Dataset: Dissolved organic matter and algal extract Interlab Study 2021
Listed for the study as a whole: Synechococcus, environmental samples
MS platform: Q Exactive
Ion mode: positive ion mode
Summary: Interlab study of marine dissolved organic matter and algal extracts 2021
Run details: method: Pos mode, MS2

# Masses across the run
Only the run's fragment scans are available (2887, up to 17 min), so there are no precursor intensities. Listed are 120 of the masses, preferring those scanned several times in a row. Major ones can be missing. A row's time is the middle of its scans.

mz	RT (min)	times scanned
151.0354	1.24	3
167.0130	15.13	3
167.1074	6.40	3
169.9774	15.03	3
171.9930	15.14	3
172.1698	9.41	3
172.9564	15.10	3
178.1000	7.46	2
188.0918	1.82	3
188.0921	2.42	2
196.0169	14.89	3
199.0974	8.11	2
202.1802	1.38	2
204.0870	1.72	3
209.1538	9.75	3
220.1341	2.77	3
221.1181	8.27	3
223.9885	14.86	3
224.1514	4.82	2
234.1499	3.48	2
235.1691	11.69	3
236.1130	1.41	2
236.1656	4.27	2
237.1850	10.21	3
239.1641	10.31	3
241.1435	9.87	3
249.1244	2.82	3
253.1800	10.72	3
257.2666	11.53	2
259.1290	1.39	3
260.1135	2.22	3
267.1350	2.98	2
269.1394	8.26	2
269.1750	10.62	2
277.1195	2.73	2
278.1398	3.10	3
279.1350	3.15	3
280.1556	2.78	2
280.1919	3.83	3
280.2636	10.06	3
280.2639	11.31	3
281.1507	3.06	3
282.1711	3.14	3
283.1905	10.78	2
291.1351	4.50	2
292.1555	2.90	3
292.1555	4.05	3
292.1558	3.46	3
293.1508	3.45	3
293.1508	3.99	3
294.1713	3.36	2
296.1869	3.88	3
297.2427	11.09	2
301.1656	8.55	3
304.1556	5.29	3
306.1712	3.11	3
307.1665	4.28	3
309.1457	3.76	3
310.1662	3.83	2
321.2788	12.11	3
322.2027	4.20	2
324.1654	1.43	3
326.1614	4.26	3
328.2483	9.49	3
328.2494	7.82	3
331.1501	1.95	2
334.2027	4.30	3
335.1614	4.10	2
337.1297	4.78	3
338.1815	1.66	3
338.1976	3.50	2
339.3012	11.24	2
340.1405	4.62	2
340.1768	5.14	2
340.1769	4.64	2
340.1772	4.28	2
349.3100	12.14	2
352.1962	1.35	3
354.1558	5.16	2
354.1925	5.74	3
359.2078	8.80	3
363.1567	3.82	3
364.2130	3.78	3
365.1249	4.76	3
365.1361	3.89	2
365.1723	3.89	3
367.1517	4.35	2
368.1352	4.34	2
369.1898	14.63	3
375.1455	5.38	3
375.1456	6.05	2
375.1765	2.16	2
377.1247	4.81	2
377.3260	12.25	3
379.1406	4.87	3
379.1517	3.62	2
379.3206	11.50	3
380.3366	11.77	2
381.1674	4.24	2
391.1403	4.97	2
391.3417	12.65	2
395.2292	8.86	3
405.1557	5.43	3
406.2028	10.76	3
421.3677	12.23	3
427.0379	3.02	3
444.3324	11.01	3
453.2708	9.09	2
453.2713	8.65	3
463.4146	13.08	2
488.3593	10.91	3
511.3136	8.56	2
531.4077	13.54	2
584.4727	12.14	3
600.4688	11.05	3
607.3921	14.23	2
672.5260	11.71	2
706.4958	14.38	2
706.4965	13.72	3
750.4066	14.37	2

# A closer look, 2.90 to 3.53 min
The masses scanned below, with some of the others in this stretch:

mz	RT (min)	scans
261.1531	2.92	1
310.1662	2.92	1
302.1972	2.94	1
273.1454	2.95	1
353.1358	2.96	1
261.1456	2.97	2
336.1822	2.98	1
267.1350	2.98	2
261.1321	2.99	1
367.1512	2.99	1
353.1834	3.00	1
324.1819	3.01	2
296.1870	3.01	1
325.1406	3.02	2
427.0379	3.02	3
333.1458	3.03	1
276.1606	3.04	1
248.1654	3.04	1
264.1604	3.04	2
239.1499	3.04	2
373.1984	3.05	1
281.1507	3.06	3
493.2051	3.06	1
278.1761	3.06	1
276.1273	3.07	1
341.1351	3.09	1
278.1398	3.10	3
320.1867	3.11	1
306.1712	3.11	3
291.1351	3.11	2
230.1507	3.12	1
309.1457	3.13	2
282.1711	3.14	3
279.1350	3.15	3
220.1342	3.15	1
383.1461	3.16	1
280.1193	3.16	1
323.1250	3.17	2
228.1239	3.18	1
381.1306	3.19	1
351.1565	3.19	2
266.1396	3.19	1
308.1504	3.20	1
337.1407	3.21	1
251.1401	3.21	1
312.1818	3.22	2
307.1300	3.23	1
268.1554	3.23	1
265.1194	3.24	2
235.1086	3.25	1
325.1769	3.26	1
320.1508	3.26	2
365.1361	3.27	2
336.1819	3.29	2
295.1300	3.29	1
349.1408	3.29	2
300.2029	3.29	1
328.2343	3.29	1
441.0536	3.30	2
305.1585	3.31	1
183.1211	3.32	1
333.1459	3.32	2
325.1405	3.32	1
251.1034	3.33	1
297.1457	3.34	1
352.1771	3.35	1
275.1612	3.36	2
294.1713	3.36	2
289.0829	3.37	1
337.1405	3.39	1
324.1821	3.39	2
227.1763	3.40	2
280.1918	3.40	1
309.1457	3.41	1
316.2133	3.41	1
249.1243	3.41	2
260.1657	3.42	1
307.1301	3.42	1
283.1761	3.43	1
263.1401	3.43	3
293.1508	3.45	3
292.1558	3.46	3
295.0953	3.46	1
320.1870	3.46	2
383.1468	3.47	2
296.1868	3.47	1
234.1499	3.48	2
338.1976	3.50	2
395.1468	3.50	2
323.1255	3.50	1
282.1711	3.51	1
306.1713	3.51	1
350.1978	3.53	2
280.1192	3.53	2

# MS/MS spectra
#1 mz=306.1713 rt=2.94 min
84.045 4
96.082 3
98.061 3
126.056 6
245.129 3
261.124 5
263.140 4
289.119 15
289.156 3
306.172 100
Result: Tentative composition C17H24NO4+. This scan alone may not settle the call.
Fragment ions: 306.172 = C17H24NO4+ (precursor) | 126.056 = C6H8NO2+ | 98.061 = C5H8NO+ | 96.082 = C6H10N+ | 84.045 = C4H6NO+

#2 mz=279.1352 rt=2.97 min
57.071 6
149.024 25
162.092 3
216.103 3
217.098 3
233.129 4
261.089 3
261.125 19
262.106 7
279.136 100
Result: Likely formula C14H18N2O4 ([M+H]+, ion C14H19N2O4+).
Fragment ions: 279.136 = C14H19N2O4+ (precursor) | 262.106 = C14H16NO4+ (loss of NH3) | 261.125 = C14H17N2O3+ (loss of H2O) | 233.129 = C13H17N2O2+ (loss of CH2O2) | 217.098 = C12H13N2O2+ (loss of C2H6O2) | 216.103 = C13H14NO2+ (loss of CH5NO2) | 162.092 = C10H12NO+ | 149.024 = C8H5O3+ | 57.071 = C4H9+

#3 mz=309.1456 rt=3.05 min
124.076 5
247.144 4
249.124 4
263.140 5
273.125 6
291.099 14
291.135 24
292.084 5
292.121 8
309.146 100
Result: Ion formula C15H21N2O5+; adduct and structure open.
Fragment ions: 309.146 = C15H21N2O5+ (precursor) | 292.121 = C15H18NO5+ (loss of NH3) | 291.135 = C15H19N2O4+ (loss of H2O) | 273.125 = C15H17N2O3+ (loss of 2 H2O) | 263.140 = C14H19N2O3+ (loss of CH2O2) | 249.124 = C13H17N2O3+ (loss of C2H4O2) | 247.144 = C14H19N2O2+ (loss of CH2O3) | 124.076 = C7H10NO+

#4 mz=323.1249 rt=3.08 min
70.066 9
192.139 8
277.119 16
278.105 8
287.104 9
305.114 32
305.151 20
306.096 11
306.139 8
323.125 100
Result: Ion formula C15H19N2O6+; adduct and structure open.
Fragment ions: 323.125 = C15H19N2O6+ (precursor) | 306.096 = C15H16NO6+ (loss of NH3) | 305.114 = C15H17N2O5+ (loss of H2O) | 287.104 = C15H15N2O4+ (loss of 2 H2O) | 278.105 = C14H16NO5+ (loss of CH3NO) | 277.119 = C14H17N2O4+ (loss of CH2O2) | 192.139 = C12H18NO+ | 70.066 = C4H8N+

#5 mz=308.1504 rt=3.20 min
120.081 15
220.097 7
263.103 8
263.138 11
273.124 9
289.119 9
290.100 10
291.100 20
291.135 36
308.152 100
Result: No formula scored well. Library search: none.

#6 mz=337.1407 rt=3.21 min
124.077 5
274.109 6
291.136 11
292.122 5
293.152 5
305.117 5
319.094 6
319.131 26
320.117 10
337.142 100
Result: Ion formula C16H21N2O6+; adduct and structure open.
Fragment ions: 337.142 = C16H21N2O6+ (precursor) | 320.117 = C16H18NO6+ (loss of NH3) | 319.131 = C16H19N2O5+ (loss of H2O) | 305.117 = C15H17N2O5+ (loss of CH4O) | 293.152 = C15H21N2O4+ (loss of CO2) | 292.122 = C15H18NO5+ (loss of CH3NO) | 291.136 = C15H19N2O4+ (loss of CH2O2) | 274.109 = C15H16NO4+ (loss of CH5NO2) | 124.077 = C7H10NO+

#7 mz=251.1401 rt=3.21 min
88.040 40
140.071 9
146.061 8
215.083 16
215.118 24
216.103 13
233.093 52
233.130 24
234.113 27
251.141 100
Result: Ion formula C13H19N2O3+; adduct and structure open.
Fragment ions: 251.141 = C13H19N2O3+ (precursor) | 234.113 = C13H16NO3+ (loss of NH3) | 233.130 = C13H17N2O2+ (loss of H2O) | 216.103 = C13H14NO2+ (loss of H2O + NH3) | 215.118 = C13H15N2O+ (loss of 2 H2O) | 146.061 = C9H8NO+ | 140.071 = C7H10NO2+ | 88.040 = C3H6NO2+

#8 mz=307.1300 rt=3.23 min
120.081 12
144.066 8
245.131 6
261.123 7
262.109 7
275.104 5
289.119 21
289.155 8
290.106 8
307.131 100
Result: Tentative composition C15H19N2O5+.
Fragment ions: 307.131 = C15H19N2O5+ (precursor) | 290.106 = C15H16NO5+ (loss of NH3) | 289.119 = C15H17N2O4+ (loss of H2O) | 275.104 = C14H15N2O4+ (loss of CH4O) | 262.109 = C14H16NO4+ (loss of CH3NO) | 261.123 = C14H17N2O3+ (loss of CH2O2) | 245.131 = C14H17N2O2+ (loss of CH2O3) | 144.066 = C6H10NO3+ | 120.081 = C8H10N+

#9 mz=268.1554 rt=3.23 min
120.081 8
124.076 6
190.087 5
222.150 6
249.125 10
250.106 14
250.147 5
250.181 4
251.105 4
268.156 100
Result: Likely formula C14H21NO4 ([M+H]+, ion C14H22NO4+).
Fragment ions: 268.156 = C14H22NO4+ (precursor) | 250.147 = C14H20NO3+ (loss of H2O) | 222.150 = C13H20NO2+ (loss of CH2O2) | 190.087 = C11H12NO2+ | 124.076 = C7H10NO+ | 120.081 = C8H10N+

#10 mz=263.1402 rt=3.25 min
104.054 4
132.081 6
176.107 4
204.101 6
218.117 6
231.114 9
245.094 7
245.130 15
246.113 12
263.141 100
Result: Ion formula C14H19N2O3+; adduct and structure open.
Fragment ions: 263.141 = C14H19N2O3+ (precursor) | 246.113 = C14H16NO3+ (loss of NH3) | 245.130 = C14H17N2O2+ (loss of H2O) | 231.114 = C13H15N2O2+ (loss of CH4O) | 218.117 = C13H16NO2+ (loss of CH3NO) | 204.101 = C12H14NO2+ (loss of C2H5NO) | 176.107 = C11H14NO+ (loss of C3H5NO2) | 132.081 = C9H10N+

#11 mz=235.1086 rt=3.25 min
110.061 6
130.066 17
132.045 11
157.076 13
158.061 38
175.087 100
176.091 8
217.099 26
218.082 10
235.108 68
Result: Likely formula C12H14N2O3 ([M+H]+, ion C12H15N2O3+).
Fragment ions: 235.108 = C12H15N2O3+ (precursor) | 218.082 = C12H12NO3+ (loss of NH3) | 217.099 = C12H13N2O2+ (loss of H2O) | 175.087 = C10H11N2O+ (loss of C2H4O2) | 158.061 = C10H8NO+ (loss of C2H7NO2) | 157.076 = C10H9N2+ (loss of C2H6O3) | 132.045 = C8H6NO+ | 130.066 = C9H8N+ | 110.061 = C6H8NO+

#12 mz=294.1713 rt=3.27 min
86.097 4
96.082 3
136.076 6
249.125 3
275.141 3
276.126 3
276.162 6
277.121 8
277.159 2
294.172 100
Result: Ion formula C16H24NO4+; adduct and structure open.
Fragment ions: 294.172 = C16H24NO4+ (precursor) | 276.162 = C16H22NO3+ (loss of H2O) | 136.076 = C8H10NO+ | 96.082 = C6H10N+ | 86.097 = C5H12N+

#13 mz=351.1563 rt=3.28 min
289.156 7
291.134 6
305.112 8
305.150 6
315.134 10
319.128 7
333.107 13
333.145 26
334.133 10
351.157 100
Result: Tentative composition C17H23N2O6+.
Fragment ions: 351.157 = C17H23N2O6+ (precursor) | 334.133 = C17H20NO6+ (loss of NH3) | 333.145 = C17H21N2O5+ (loss of H2O) | 319.128 = C16H19N2O5+ (loss of CH4O) | 315.134 = C17H19N2O4+ (loss of 2 H2O) | 305.150 = C16H21N2O4+ (loss of CH2O2) | 305.112 = C15H17N2O5+ (loss of C2H6O) | 291.134 = C15H19N2O4+ (loss of C2H4O2) | 289.156 = C16H21N2O3+ (loss of CH2O3)

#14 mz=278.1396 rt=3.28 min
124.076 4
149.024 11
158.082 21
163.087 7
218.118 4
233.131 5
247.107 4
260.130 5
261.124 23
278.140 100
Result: Tentative composition C15H20NO4+.
Fragment ions: 278.140 = C15H20NO4+ (precursor) | 260.130 = C15H18NO3+ (loss of H2O) | 218.118 = C13H16NO2+ (loss of C2H4O2) | 158.082 = C7H12NO3+ | 149.024 = C8H5O3+ | 124.076 = C7H10NO+

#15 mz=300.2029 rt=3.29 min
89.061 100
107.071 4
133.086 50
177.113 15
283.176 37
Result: [M+NH4]+ of C12H26O7: Hexaethylene glycol, OCCOCCOCCOCCOCCOCCO. Likely class: Organooxygen compounds.
Fragment ions: 283.176 = C12H27O7+ (loss of NH3) | 107.071 = C4H11O3+ from *OCCOCCO | 89.061 = C4H9O2+ from *CCOCCO
Possible structures for C12H26O7 [M+NH4]+ (probability): Hexaethylene glycol, OCCOCCOCCOCCOCCOCCO, p=0.94 | other, p=0.06

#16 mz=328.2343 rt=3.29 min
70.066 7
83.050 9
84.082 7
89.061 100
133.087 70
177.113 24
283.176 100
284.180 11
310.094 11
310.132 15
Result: Tentative composition C14H34NO7+.
Fragment ions: 283.176 = C12H27O7+ (loss of C2H7N) | 177.113 = C8H17O4+ | 89.061 = C4H9O2+ | 83.050 = C5H7O+
Possible structures for C14H30O7 [M+NH4]+ (probability): CCOCCOCCOCCOCCOCCOCCO, p=0.14 | CCC(O)COCCOCCOCCOCCOCCO, p=0.04 | other, p=0.82

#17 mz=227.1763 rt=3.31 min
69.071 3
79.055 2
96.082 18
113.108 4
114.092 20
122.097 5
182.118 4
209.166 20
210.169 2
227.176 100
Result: Ion formula C12H23N2O2+; adduct and structure open.
Fragment ions: 227.176 = C12H23N2O2+ (precursor) | 209.166 = C12H21N2O+ (loss of H2O) | 182.118 = C10H16NO2+ (loss of C2H7N) | 122.097 = C8H12N+ | 114.092 = C6H12NO+ | 113.108 = C6H13N2+ | 96.082 = C6H10N+ | 79.055 = C6H7+ | 69.071 = C5H9+

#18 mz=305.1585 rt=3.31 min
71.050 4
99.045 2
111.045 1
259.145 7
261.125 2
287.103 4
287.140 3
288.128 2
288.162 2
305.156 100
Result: Appears at about the same time as scan 15, and together they fit one molecule, C12H26O7, as [M+NH4]+ there and [M+Na]+ here. Without that clue: No formula scored well. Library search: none.

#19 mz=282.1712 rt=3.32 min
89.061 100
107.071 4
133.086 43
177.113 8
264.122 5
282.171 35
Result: Ion formula C15H24NO4+; adduct and structure open.
Fragment ions: 282.171 = C15H24NO4+ (precursor) | 107.071 = C4H11O3+

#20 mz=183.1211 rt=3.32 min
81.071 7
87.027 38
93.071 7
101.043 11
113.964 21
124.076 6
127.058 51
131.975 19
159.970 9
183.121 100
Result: Tentative composition C11H19S+.
Fragment ions: 183.121 = C11H19S+ (precursor) | 127.058 = C7H11S+ (loss of C4H8) | 101.043 = C5H9S+ (loss of C6H10) | 93.071 = C7H9+ (loss of C4H10S) | 87.027 = C4H7S+ (loss of C7H12) | 81.071 = C6H9+

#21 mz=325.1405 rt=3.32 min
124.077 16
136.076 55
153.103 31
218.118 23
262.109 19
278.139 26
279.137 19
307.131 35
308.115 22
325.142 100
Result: Ion formula C15H21N2O6+; adduct and structure open.
Fragment ions: 325.142 = C15H21N2O6+ (precursor) | 308.115 = C15H18NO6+ (loss of NH3) | 307.131 = C15H19N2O5+ (loss of H2O) | 279.137 = C14H19N2O4+ (loss of CH2O2) | 262.109 = C14H16NO4+ (loss of CH5NO2) | 218.118 = C13H16NO2+ | 153.103 = C8H13N2O+ | 136.076 = C8H10NO+ | 124.077 = C7H10NO+

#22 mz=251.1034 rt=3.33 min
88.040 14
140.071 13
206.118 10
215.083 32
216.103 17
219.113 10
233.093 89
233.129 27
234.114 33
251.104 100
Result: Ion formula C12H15N2O4+; adduct and structure open.
Fragment ions: 251.104 = C12H15N2O4+ (precursor) | 233.093 = C12H13N2O3+ (loss of H2O) | 215.083 = C12H11N2O2+ (loss of 2 H2O) | 140.071 = C7H10NO2+ | 88.040 = C3H6NO2+

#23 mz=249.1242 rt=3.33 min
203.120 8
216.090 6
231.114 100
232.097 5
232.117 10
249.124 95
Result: Tentative composition C13H17N2O3+.
Fragment ions: 249.124 = C13H17N2O3+ (precursor) | 232.097 = C13H14NO3+ (loss of NH3) | 231.114 = C13H15N2O2+ (loss of H2O) | 203.120 = C12H15N2O+ (loss of CH2O2)

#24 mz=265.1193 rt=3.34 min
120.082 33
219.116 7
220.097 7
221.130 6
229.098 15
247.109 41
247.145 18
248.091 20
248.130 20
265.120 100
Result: Tentative composition C13H17N2O4+. This scan alone may not settle the call.
Fragment ions: 265.120 = C13H17N2O4+ (precursor) | 248.091 = C13H14NO4+ (loss of NH3) | 247.109 = C13H15N2O3+ (loss of H2O) | 229.098 = C13H13N2O2+ (loss of 2 H2O) | 221.130 = C12H17N2O2+ (loss of CO2) | 220.097 = C12H14NO3+ (loss of CH3NO) | 219.116 = C12H15N2O2+ (loss of CH2O2) | 120.082 = C8H10N+

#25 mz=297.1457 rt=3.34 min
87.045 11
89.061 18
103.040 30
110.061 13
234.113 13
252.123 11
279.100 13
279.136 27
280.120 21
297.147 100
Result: Ion formula C14H21N2O5+; adduct and structure open.
Fragment ions: 297.147 = C14H21N2O5+ (precursor) | 280.120 = C14H18NO5+ (loss of NH3) | 279.136 = C14H19N2O4+ (loss of H2O) | 252.123 = C13H18NO4+ (loss of CH3NO) | 234.113 = C13H16NO3+ (loss of CH5NO2) | 110.061 = C6H8NO+ | 103.040 = C4H7O3+ | 89.061 = C4H9O2+ | 87.045 = C4H7O2+

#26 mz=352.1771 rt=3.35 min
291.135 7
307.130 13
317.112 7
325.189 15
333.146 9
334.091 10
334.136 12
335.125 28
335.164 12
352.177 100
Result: No formula scored well. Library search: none.

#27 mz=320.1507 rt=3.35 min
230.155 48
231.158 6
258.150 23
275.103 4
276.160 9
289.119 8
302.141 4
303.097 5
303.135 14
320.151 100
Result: Likely formula C17H21NO5 ([M+H]+, ion C17H22NO5+). This scan alone may not settle the call.
Fragment ions: 320.151 = C17H22NO5+ (precursor) | 302.141 = C17H20NO4+ (loss of H2O) | 276.160 = C16H22NO3+ (loss of CO2) | 258.150 = C16H20NO2+ (loss of CH2O3) | 230.155 = C15H20NO+ (loss of C2H2O4)

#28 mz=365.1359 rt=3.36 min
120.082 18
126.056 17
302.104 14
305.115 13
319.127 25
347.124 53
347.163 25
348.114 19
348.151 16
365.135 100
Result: Tentative composition C17H21N2O7+.
Fragment ions: 365.135 = C17H21N2O7+ (precursor) | 347.124 = C17H19N2O6+ (loss of H2O) | 319.127 = C16H19N2O5+ (loss of CH2O2) | 305.115 = C15H17N2O5+ (loss of C2H4O2) | 302.104 = C16H16NO5+ (loss of CH5NO2) | 126.056 = C6H8NO2+ | 120.082 = C8H10N+

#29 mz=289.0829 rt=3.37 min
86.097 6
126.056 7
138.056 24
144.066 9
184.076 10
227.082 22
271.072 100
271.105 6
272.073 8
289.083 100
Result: Ion formula C14H13N2O5+; adduct and structure open.
Fragment ions: 289.083 = C14H13N2O5+ (precursor) | 271.072 = C14H11N2O4+ (loss of H2O) | 227.082 = C13H11N2O2+ (loss of CH2O3) | 184.076 = C12H10NO+ | 138.056 = C7H8NO2+ | 126.056 = C6H8NO2+

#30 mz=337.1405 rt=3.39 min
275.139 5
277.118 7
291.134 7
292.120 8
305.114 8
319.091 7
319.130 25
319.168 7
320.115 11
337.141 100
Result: Ion formula C16H21N2O6+; adduct and structure open.
Fragment ions: 337.141 = C16H21N2O6+ (precursor) | 320.115 = C16H18NO6+ (loss of NH3) | 319.130 = C16H19N2O5+ (loss of H2O) | 305.114 = C15H17N2O5+ (loss of CH4O) | 292.120 = C15H18NO5+ (loss of CH3NO) | 291.134 = C15H19N2O4+ (loss of CH2O2) | 277.118 = C14H17N2O4+ (loss of C2H4O2) | 275.139 = C15H19N2O3+ (loss of CH2O3)

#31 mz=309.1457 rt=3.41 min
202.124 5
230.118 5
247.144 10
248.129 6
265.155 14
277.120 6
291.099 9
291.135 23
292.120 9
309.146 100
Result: Ion formula C15H21N2O5+; adduct and structure open.
Fragment ions: 309.146 = C15H21N2O5+ (precursor) | 292.120 = C15H18NO5+ (loss of NH3) | 291.135 = C15H19N2O4+ (loss of H2O) | 277.120 = C14H17N2O4+ (loss of CH4O) | 265.155 = C14H21N2O3+ (loss of CO2) | 248.129 = C14H18NO3+ (loss of CH3NO2) | 247.144 = C14H19N2O2+ (loss of CH2O3) | 230.118 = C14H16NO2+ (loss of CH5NO3) | 202.124 = C13H16NO+

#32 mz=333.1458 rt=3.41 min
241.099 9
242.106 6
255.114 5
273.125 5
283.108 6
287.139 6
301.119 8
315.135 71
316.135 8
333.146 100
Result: Likely formula C17H20N2O5 ([M+H]+, ion C17H21N2O5+).
Fragment ions: 333.146 = C17H21N2O5+ (precursor) | 315.135 = C17H19N2O4+ (loss of H2O) | 301.119 = C16H17N2O4+ (loss of CH4O) | 287.139 = C16H19N2O3+ (loss of CH2O2) | 283.108 = C16H15N2O3+ | 273.125 = C15H17N2O3+ (loss of C2H4O2) | 255.114 = C15H15N2O2+ (loss of C2H6O3) | 241.099 = C14H13N2O2+ (loss of C3H8O3)

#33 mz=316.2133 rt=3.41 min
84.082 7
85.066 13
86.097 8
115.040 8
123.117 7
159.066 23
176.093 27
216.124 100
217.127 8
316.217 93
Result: [M+H]+ of C16H29NO5; best candidate, uncertain: COC(=O)CCC(=O)OCCN1C(C)(C)CC(O)CC1(C)C.
Fragment ions: 316.217 = C16H30NO5+ (precursor) | 216.124 = C10H18NO4+ | 176.093 = C7H14NO4+ | 159.066 = C7H11O4+ | 123.117 = C9H15+ | 115.040 = C5H7O3+ | 86.097 = C5H12N+ | 85.066 = C5H9O+ | 84.082 = C5H10N+
Possible structures for C16H29NO5 [M+H]+ (probability): COC(=O)CCC(=O)OCCN1C(C)(C)CC(O)CC1(C)C, p=0.62 | C=C(CC(=O)OC)OOCCN1C(C)(C)CC(O)CC1(C)C, p=0.06 | COC(=O)CCC(=O)OCCN1C(C)(C)CCC(O)C1(C)C, p=0.03 | other, p=0.29

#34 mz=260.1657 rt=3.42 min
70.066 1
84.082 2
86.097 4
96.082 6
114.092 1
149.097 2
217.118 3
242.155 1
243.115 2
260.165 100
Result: Ion formula C16H22NO2+; adduct and structure open.
Fragment ions: 260.165 = C16H22NO2+ (precursor) | 242.155 = C16H20NO+ (loss of H2O) | 149.097 = C10H13O+ | 114.092 = C6H12NO+ | 96.082 = C6H10N+ | 86.097 = C5H12N+ | 84.082 = C5H10N+ | 70.066 = C4H8N+

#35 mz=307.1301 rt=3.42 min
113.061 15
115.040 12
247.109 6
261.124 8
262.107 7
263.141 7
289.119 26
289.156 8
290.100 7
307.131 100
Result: Ion formula C15H19N2O5+; adduct and structure open.
Fragment ions: 307.131 = C15H19N2O5+ (precursor) | 289.119 = C15H17N2O4+ (loss of H2O) | 263.141 = C14H19N2O3+ (loss of CO2) | 262.107 = C14H16NO4+ (loss of CH3NO) | 261.124 = C14H17N2O3+ (loss of CH2O2) | 247.109 = C13H15N2O3+ (loss of C2H4O2) | 115.040 = C5H7O3+ | 113.061 = C6H9O2+

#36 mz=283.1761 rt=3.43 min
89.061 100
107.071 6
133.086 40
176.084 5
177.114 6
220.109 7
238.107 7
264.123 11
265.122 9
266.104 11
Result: Fragments with one fitting formula: 89.061 C4H9O2+. Often a marker: 89.061 (polyethylene glycol unit); isomers are possible. Tentative formulas, best first: C12H27O7+ 0.41. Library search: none.

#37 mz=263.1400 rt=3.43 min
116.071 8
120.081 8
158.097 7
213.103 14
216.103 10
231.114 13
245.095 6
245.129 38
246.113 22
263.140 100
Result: Ion formula C14H19N2O3+; adduct and structure open.
Fragment ions: 263.140 = C14H19N2O3+ (precursor) | 246.113 = C14H16NO3+ (loss of NH3) | 245.129 = C14H17N2O2+ (loss of H2O) | 231.114 = C13H15N2O2+ (loss of CH4O) | 216.103 = C13H14NO2+ (loss of CH5NO) | 213.103 = C13H13N2O+ | 158.097 = C11H12N+ | 120.081 = C8H10N+ | 116.071 = C5H10NO2+

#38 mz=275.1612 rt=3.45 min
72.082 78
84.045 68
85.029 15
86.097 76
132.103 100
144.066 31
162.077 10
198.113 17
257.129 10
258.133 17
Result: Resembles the [M+H]+ spectrum of gamma-Glutamylleucine (CC(C)CC(NC(=O)CCC(N)C(=O)O)C(=O)O, m/z 261.1445); the precursor differs by +CH2. So [M+H]+ of C12H22N2O5. The formula is firmer than the structure.
Fragment ions: 258.133 = C12H20NO5+ (loss of NH3) | 198.113 = C10H16NO3+ (loss of C2H7NO2) | 144.066 = C6H10NO3+ | 132.103 = C6H14NO2+ | 86.097 = C5H12N+ | 84.045 = C4H6NO+

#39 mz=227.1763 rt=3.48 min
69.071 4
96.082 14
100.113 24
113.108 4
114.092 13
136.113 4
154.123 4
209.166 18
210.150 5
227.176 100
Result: Ion formula C12H23N2O2+; adduct and structure open.
Fragment ions: 227.176 = C12H23N2O2+ (precursor) | 210.150 = C12H20NO2+ (loss of NH3) | 209.166 = C12H21N2O+ (loss of H2O) | 154.123 = C9H16NO+ (loss of C3H7NO) | 136.113 = C9H14N+ (loss of C3H9NO2) | 114.092 = C6H12NO+ | 113.108 = C6H13N2+ | 100.113 = C6H14N+ | 96.082 = C6H10N+ | 69.071 = C5H9+

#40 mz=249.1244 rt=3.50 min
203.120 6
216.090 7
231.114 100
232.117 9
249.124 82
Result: Ion formula C13H17N2O3+; adduct and structure open.
Fragment ions: 249.124 = C13H17N2O3+ (precursor) | 231.114 = C13H15N2O2+ (loss of H2O) | 203.120 = C12H15N2O+ (loss of CH2O2)

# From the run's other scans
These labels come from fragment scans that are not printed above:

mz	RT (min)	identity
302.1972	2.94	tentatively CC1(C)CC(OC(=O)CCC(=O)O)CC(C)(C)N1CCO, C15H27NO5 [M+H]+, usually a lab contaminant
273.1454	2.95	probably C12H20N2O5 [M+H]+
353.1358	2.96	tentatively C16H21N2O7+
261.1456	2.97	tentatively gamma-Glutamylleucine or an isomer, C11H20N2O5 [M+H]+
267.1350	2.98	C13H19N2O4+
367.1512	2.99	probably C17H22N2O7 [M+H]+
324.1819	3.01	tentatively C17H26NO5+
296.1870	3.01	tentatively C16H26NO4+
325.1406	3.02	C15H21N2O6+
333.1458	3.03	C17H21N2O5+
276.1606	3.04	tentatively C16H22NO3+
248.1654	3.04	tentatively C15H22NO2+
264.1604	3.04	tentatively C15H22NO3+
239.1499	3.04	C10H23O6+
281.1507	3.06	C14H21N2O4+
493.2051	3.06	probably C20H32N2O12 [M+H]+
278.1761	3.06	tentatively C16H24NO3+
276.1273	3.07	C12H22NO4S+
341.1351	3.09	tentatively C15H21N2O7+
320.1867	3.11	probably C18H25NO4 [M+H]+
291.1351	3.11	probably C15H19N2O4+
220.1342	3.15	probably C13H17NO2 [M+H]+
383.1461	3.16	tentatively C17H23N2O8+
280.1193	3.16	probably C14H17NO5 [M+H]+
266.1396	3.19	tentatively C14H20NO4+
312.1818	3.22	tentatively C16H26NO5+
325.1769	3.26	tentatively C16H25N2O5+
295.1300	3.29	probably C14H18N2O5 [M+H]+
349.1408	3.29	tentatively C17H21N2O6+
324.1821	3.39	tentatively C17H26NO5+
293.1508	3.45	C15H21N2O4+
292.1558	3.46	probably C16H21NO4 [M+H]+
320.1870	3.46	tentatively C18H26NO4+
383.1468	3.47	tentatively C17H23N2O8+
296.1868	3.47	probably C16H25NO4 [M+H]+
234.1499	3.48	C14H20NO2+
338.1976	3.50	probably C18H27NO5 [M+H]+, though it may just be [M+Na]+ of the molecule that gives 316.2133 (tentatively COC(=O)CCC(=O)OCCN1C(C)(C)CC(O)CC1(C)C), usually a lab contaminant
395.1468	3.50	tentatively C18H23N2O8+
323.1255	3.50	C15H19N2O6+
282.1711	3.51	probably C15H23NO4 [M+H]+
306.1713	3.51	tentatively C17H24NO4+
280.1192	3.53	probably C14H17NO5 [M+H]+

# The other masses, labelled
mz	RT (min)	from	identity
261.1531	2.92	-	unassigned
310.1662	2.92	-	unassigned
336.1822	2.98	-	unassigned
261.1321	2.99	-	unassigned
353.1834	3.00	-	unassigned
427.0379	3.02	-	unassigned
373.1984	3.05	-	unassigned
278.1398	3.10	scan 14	tentatively C15H20NO4+
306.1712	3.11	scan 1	tentatively C17H24NO4+
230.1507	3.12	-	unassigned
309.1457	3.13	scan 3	C15H21N2O5+
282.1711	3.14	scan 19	C15H24NO4+
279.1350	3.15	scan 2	probably C14H18N2O4 [M+H]+
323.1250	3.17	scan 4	C15H19N2O6+
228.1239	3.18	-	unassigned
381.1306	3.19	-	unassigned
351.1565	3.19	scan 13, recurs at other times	tentatively C17H23N2O6+ (perhaps background, or a peak's tail)
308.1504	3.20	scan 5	unassigned
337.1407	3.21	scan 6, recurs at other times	C16H21N2O6+ (perhaps background, or a peak's tail)
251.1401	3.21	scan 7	C13H19N2O3+
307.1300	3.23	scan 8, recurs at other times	tentatively C15H19N2O5+ (perhaps background, or a peak's tail)
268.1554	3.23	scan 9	probably C14H21NO4 [M+H]+
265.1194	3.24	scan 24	tentatively C13H17N2O4+
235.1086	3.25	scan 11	probably C12H14N2O3 [M+H]+
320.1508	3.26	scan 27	probably C17H21NO5 [M+H]+
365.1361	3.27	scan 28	tentatively C17H21N2O7+
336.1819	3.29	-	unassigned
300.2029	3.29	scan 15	Hexaethylene glycol, C12H26O7 [M+NH4]+, usually a lab contaminant
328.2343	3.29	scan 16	tentatively C14H34NO7+, in a PEG-type series, so probably a contaminant
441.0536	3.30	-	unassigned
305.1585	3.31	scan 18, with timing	probably [M+Na]+ of the molecule that gives 300.2029 (Hexaethylene glycol), usually a lab contaminant
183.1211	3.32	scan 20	tentatively C11H19S+
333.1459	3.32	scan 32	probably C17H20N2O5 [M+H]+
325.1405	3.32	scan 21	C15H21N2O6+
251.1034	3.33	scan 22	C12H15N2O4+
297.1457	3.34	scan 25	C14H21N2O5+
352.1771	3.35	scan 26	unassigned
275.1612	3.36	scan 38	probably C12H22N2O5 [M+H]+
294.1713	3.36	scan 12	C16H24NO4+
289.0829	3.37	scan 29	C14H13N2O5+
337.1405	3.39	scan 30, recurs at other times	C16H21N2O6+ (perhaps background, or a peak's tail)
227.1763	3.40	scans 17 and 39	C12H23N2O2+
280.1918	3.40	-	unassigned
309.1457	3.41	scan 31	C15H21N2O5+
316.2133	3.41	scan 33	tentatively COC(=O)CCC(=O)OCCN1C(C)(C)CC(O)CC1(C)C, C16H29NO5 [M+H]+, usually a lab contaminant
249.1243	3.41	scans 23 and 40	tentatively C13H17N2O3+
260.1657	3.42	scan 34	C16H22NO2+
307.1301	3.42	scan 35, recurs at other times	C15H19N2O5+ (perhaps background, or a peak's tail)
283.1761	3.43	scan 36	unassigned
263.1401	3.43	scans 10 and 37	C14H19N2O3+
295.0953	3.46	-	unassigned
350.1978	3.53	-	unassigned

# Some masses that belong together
- At 3.29 min, 2 masses probably come from one molecule, Hexaethylene glycol (C12H26O7), usually a lab contaminant: 300.2029 [M+NH4]+ and 305.1585 [M+Na]+.